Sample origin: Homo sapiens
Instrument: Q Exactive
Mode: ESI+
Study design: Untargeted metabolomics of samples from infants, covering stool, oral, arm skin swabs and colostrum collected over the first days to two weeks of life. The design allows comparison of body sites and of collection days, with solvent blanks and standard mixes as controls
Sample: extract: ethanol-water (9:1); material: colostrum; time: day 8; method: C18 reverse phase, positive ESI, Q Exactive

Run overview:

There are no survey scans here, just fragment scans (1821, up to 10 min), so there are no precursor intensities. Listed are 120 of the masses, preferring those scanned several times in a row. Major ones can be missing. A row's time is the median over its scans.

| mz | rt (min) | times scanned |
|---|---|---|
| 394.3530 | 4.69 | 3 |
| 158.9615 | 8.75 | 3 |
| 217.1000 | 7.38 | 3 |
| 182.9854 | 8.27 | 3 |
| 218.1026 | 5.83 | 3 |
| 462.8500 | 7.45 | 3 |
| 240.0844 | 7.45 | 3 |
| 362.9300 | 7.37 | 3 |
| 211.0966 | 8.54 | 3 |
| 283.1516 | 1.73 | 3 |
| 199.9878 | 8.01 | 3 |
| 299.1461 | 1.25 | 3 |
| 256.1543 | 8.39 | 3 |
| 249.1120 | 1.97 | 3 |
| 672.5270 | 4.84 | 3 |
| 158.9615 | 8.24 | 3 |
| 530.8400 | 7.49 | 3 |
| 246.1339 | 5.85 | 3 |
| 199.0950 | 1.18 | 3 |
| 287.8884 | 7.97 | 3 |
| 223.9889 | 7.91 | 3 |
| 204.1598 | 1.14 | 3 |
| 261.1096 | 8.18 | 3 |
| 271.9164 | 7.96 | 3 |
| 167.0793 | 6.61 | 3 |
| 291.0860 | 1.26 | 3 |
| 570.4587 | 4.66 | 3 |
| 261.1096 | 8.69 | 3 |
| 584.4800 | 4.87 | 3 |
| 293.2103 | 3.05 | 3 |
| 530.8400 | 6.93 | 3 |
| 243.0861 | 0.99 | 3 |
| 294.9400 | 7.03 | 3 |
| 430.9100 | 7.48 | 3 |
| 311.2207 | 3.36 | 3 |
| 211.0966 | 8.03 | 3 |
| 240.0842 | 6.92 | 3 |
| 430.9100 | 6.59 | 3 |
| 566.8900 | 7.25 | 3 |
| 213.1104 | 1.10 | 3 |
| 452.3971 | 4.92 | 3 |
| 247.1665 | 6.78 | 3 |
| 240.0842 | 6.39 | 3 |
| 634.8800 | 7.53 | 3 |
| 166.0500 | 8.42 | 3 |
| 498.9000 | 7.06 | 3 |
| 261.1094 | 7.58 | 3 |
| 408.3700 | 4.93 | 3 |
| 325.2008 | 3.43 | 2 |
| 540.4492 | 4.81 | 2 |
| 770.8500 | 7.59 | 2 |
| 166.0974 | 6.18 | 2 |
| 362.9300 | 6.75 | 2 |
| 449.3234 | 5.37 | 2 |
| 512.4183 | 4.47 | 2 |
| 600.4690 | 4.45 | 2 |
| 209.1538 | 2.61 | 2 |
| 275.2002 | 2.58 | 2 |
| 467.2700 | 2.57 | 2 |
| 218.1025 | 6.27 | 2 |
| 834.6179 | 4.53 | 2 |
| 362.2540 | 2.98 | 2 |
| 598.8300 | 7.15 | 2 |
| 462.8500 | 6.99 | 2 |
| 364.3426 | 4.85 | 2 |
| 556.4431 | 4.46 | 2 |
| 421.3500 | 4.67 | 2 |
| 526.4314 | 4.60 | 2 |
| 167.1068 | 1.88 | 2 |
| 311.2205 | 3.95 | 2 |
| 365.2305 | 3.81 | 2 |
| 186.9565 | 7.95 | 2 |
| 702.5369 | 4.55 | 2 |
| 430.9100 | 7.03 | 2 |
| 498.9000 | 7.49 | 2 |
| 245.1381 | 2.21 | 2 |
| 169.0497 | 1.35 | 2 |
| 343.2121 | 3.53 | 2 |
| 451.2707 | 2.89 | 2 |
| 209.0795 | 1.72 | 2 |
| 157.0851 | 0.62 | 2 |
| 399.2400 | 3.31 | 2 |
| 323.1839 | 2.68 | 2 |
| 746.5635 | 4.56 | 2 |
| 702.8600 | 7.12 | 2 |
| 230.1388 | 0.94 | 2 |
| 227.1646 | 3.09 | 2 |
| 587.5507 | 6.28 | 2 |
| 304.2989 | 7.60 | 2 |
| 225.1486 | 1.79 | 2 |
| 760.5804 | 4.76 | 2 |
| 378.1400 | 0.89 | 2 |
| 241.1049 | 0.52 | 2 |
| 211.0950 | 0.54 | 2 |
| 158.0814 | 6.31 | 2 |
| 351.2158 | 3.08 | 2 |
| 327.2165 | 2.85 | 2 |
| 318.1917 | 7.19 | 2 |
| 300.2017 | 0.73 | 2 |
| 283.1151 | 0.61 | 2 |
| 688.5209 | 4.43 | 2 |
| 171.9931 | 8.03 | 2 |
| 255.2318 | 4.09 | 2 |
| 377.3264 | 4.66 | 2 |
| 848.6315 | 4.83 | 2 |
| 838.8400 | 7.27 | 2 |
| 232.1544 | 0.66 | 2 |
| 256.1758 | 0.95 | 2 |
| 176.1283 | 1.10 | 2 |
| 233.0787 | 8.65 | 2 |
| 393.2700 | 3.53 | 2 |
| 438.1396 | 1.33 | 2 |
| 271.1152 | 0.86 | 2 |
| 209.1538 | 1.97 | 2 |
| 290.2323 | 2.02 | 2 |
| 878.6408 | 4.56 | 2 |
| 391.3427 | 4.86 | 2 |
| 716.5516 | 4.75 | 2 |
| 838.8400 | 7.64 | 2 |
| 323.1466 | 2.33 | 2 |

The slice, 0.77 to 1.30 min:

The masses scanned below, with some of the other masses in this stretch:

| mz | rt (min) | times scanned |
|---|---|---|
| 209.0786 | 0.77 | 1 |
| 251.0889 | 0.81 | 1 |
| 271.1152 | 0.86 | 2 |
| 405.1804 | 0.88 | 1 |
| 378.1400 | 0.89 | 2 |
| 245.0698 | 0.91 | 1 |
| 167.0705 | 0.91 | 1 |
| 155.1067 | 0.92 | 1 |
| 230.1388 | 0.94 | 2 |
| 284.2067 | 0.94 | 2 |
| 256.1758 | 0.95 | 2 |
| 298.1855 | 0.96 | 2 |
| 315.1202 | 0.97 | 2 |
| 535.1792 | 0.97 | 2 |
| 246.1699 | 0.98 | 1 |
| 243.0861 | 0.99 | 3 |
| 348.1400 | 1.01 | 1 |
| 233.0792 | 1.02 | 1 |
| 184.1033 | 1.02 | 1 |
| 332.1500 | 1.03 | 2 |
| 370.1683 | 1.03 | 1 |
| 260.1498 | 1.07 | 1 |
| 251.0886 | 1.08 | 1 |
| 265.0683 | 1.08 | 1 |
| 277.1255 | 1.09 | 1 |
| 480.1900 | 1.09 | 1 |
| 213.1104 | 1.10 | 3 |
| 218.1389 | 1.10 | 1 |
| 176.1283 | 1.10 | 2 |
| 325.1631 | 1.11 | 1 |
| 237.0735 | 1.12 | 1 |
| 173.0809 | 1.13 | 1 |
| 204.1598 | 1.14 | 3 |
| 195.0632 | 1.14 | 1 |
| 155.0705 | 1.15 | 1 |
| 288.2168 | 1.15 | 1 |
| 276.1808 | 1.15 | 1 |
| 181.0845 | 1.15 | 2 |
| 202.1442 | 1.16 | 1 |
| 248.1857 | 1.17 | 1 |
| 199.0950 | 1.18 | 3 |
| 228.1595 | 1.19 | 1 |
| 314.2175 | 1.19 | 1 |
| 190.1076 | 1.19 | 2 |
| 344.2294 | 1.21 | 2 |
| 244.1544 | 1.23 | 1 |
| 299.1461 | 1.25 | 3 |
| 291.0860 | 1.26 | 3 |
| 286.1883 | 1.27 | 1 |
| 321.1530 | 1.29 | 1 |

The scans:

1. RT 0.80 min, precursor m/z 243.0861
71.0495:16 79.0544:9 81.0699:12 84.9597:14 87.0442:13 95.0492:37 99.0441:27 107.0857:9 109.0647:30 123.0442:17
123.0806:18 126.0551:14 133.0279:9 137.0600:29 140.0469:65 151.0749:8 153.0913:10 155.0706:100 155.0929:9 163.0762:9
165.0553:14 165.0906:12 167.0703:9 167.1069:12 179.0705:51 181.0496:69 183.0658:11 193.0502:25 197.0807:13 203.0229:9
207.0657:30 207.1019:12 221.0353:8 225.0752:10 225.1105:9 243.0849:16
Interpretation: Tentatively 2,3-dihydroxy-1-(4-hydroxy-3,5-dimethoxyphenyl)propan-1-one, COc1cc(C(=O)C(O)CO)cc(OC)c1O (C11H14O6, [M+H]+).
Ranked candidates for C11H14O6 [M+H]+: 2,3-dihydroxy-1-(4-hydroxy-3,5-dimethoxyphenyl)propan-1-one, COc1cc(C(=O)C(O)CO)cc(OC)c1O 51%; methyl 2-hydroxy-2-(4-hydroxy-3,5-dimethoxyphenyl)acetate, COC(=O)C(O)c1cc(OC)c(O)c(OC)c1 3%; other 46%

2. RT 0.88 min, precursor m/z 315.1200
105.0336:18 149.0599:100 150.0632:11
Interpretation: Ion formula probably C16H20NaO5+. May be an in-source fragment.

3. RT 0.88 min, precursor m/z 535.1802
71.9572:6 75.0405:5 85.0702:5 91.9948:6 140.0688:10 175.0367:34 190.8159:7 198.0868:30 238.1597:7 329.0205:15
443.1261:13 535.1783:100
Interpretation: Ion formula probably C24H32NaO12+. A better scan would help confirm this.

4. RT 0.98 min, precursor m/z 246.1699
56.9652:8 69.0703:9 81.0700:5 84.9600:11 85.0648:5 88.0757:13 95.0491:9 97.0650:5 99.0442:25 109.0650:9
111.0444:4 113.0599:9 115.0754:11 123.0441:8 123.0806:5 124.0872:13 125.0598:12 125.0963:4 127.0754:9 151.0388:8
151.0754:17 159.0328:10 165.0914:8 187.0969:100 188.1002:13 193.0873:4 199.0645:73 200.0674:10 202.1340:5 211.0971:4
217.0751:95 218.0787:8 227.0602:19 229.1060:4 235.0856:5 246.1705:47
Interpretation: Likely formula C12H24NO4 ([M]+, ion C12H24NO4+).

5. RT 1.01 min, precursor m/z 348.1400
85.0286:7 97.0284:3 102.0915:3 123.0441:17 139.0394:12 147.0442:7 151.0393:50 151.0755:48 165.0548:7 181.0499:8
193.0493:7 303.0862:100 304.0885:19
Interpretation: By mass alone: 139.0394 C7H7O3+, 123.0441 C7H7O2+, 85.0286 C4H5O2+.

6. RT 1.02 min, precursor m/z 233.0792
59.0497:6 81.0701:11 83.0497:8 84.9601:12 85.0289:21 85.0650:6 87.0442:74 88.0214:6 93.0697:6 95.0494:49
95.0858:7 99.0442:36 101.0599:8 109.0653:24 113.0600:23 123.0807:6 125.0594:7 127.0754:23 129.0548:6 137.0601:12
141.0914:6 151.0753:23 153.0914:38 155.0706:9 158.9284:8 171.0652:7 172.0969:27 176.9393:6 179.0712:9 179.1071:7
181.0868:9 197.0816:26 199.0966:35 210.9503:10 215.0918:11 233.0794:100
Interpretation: Ion formula probably C11H14NaO4+. A better scan would help confirm this.

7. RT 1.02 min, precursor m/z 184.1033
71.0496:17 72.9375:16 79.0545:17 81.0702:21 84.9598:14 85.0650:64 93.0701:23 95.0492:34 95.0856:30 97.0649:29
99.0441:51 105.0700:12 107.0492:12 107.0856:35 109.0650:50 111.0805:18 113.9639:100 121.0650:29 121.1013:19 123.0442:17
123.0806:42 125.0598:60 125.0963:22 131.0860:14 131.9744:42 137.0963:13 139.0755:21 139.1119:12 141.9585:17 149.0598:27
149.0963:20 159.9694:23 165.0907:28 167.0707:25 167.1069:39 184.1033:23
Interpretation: By mass alone: 121.1013 C9H13+, 107.0856 C8H11+.

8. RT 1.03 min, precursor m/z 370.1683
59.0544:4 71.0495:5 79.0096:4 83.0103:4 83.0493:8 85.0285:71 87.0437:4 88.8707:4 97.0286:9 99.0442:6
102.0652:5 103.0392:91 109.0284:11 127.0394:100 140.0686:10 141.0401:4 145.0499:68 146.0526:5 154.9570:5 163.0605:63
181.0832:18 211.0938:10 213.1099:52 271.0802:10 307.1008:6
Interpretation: By mass alone: 127.0394 C6H7O3+, 109.0284 C6H5O2+, 103.0392 C4H7O3+, 97.0286 C5H5O2+, 85.0285 C4H5O2+.

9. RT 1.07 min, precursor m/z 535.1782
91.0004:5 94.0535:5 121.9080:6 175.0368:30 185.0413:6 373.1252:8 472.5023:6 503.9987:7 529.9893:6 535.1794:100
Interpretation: Ion formula probably C24H32NaO12+.

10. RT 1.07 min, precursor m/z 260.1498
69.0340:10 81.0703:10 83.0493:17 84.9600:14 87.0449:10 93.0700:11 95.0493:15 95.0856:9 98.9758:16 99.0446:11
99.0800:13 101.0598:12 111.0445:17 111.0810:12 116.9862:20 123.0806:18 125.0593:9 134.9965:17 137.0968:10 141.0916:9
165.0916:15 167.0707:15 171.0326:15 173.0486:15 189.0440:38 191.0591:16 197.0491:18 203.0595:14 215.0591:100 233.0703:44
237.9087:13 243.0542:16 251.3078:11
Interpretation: The ion is C12H22NO5+. A better scan would help confirm this. Some main peaks are unassigned, so the spectrum may be mixed.

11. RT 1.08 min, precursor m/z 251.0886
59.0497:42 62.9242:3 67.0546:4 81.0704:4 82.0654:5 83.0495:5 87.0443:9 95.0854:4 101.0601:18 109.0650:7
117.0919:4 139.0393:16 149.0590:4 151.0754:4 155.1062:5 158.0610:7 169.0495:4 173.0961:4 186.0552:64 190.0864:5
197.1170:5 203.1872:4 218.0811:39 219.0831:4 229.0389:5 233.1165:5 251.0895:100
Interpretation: Ion formula probably C11H16NaO5+. A better scan would help confirm this.

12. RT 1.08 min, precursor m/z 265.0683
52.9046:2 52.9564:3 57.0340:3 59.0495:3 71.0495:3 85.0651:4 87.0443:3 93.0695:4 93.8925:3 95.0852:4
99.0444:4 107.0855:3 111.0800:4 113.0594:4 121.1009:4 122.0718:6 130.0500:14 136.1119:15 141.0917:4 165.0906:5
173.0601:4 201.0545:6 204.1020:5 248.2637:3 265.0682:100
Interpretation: Likely formula C11H14O6 ([M+Na]+, ion C11H14NaO6+). A better scan would help confirm this.

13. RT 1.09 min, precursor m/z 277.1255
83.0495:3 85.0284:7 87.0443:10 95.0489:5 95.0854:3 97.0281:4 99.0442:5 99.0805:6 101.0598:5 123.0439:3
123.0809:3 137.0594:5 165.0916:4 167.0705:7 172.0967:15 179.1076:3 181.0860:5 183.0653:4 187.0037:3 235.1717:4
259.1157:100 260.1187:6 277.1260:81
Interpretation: Ion formula probably C10H22NaO7+. A better scan would help confirm this.

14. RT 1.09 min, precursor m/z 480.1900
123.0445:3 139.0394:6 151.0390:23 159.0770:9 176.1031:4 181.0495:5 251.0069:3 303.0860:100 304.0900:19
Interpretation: By mass alone: 159.0770 C6H11N2O3+, 139.0394 C7H7O3+.

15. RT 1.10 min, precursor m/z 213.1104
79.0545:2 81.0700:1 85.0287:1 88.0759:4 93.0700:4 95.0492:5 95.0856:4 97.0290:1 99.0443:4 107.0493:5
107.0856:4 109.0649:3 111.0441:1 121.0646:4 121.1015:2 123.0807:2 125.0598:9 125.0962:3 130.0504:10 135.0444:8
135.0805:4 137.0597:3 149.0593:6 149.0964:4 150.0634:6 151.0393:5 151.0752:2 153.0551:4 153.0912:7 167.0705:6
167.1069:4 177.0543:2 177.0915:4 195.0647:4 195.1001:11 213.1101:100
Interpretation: Ion formula probably C9H18NaO4+. The call may need more than this one scan.

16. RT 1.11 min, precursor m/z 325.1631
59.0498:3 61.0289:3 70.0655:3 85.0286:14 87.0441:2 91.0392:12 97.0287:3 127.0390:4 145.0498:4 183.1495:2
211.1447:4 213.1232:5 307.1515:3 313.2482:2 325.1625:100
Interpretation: Losses from the precursor: H2O to 307.1515. By mass alone: 145.0498 C6H9O4+, 127.0390 C6H7O3+, 91.0392 C3H7O3+, 85.0286 C4H5O2+, 70.0655 C4H8N+.

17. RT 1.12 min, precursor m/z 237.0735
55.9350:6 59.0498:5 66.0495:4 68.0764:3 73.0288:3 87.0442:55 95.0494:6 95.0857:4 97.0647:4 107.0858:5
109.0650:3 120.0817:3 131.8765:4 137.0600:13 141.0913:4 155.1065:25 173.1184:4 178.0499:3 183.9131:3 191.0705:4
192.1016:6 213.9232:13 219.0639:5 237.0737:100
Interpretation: Likely formula C10H14O5 ([M+Na]+, ion C10H14NaO5+). A better scan would help confirm this.

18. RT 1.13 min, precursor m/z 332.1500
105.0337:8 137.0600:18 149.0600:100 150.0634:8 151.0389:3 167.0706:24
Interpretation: Tentatively Diethylene glycol dibenzoate, O=C(OCCOCCOC(=O)c1ccccc1)c1ccccc1 (C18H18O5, [M+NH4]+). Likely class: Benzene and substituted derivatives.
Ranked candidates for C18H18O5 [M+NH4]+: Diethylene glycol dibenzoate, O=C(OCCOCCOC(=O)c1ccccc1)c1ccccc1 67%; other 33%

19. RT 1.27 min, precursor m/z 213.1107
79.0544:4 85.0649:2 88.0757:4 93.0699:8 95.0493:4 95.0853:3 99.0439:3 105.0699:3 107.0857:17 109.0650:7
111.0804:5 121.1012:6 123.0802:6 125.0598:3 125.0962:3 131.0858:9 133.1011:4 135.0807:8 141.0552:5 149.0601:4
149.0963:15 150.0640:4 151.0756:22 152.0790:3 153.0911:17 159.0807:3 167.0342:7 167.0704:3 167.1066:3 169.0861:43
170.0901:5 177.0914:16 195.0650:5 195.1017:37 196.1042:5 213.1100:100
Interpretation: Ion formula probably C9H18NaO4+. The call may need more than this one scan.

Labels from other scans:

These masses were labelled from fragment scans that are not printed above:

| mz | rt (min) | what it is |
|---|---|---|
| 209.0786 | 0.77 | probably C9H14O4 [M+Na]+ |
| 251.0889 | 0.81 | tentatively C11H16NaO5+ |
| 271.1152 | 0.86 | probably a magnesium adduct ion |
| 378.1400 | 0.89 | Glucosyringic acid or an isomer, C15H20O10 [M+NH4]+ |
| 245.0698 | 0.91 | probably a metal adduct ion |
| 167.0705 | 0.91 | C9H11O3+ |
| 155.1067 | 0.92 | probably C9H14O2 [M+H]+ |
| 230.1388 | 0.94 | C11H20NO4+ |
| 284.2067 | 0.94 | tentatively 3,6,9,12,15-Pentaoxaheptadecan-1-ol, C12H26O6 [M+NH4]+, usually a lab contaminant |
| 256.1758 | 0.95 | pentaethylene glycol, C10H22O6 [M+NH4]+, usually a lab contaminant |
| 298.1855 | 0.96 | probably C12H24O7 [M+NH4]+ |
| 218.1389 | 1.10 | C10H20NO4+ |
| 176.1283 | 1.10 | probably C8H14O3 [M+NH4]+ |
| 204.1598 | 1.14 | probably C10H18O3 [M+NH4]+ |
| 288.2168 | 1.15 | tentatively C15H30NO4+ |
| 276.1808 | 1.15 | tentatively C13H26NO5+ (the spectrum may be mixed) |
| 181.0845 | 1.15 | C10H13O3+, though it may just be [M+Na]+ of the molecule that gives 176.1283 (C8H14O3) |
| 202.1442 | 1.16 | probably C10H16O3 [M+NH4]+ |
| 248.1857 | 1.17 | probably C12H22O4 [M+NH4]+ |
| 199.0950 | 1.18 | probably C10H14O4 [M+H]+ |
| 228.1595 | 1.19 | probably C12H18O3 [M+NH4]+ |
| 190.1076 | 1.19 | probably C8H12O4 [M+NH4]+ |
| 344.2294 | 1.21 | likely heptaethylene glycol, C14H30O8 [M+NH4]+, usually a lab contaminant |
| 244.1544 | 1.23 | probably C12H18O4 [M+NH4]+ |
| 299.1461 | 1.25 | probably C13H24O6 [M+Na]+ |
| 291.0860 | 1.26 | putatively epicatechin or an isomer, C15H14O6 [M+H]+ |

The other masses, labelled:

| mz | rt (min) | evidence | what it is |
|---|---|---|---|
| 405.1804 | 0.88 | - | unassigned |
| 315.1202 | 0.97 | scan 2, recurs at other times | tentatively C16H20NaO5+ (perhaps background, or a peak's tail) |
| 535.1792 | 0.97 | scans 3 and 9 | tentatively C24H32NaO12+ |
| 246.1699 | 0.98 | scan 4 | probably C12H24NO4 [M]+ |
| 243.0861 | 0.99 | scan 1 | tentatively 2,3-dihydroxy-1-(4-hydroxy-3,5-dimethoxyphenyl)propan-1-one, C11H14O6 [M+H]+ |
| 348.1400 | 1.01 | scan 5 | unassigned |
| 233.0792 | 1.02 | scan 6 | tentatively C11H14NaO4+ |
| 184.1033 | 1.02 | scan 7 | unassigned |
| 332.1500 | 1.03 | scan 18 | tentatively Diethylene glycol dibenzoate, C18H18O5 [M+NH4]+, usually a lab contaminant |
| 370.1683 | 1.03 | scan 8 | unassigned |
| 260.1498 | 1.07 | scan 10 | probably C12H22NO5+ (the spectrum may be mixed) |
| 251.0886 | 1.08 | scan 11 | tentatively C11H16NaO5+ |
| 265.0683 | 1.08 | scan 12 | probably C11H14O6 [M+Na]+ |
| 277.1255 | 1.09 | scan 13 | tentatively C10H22NaO7+ |
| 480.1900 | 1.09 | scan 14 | unassigned |
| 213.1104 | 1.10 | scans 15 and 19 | tentatively C9H18NaO4+ |
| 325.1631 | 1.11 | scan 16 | unassigned |
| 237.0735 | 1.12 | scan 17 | probably C10H14O5 [M+Na]+ |
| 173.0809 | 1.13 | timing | probably [M+H]+ of the molecule that gives 190.1076 (C8H12O4) |
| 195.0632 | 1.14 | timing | probably [M+Na]+ of the molecule that gives 190.1076 (C8H12O4) |
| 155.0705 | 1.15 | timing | probably [M+H-H2O]+ of the molecule that gives 190.1076 (C8H12O4) |
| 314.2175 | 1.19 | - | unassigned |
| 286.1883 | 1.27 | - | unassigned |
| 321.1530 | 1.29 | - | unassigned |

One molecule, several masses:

- At 1.19 min, 4 masses probably come from one molecule, C8H12O4: 190.1076 [M+NH4]+, 173.0809 [M+H]+, 195.0632 [M+Na]+ and 155.0705 [M+H-H2O]+.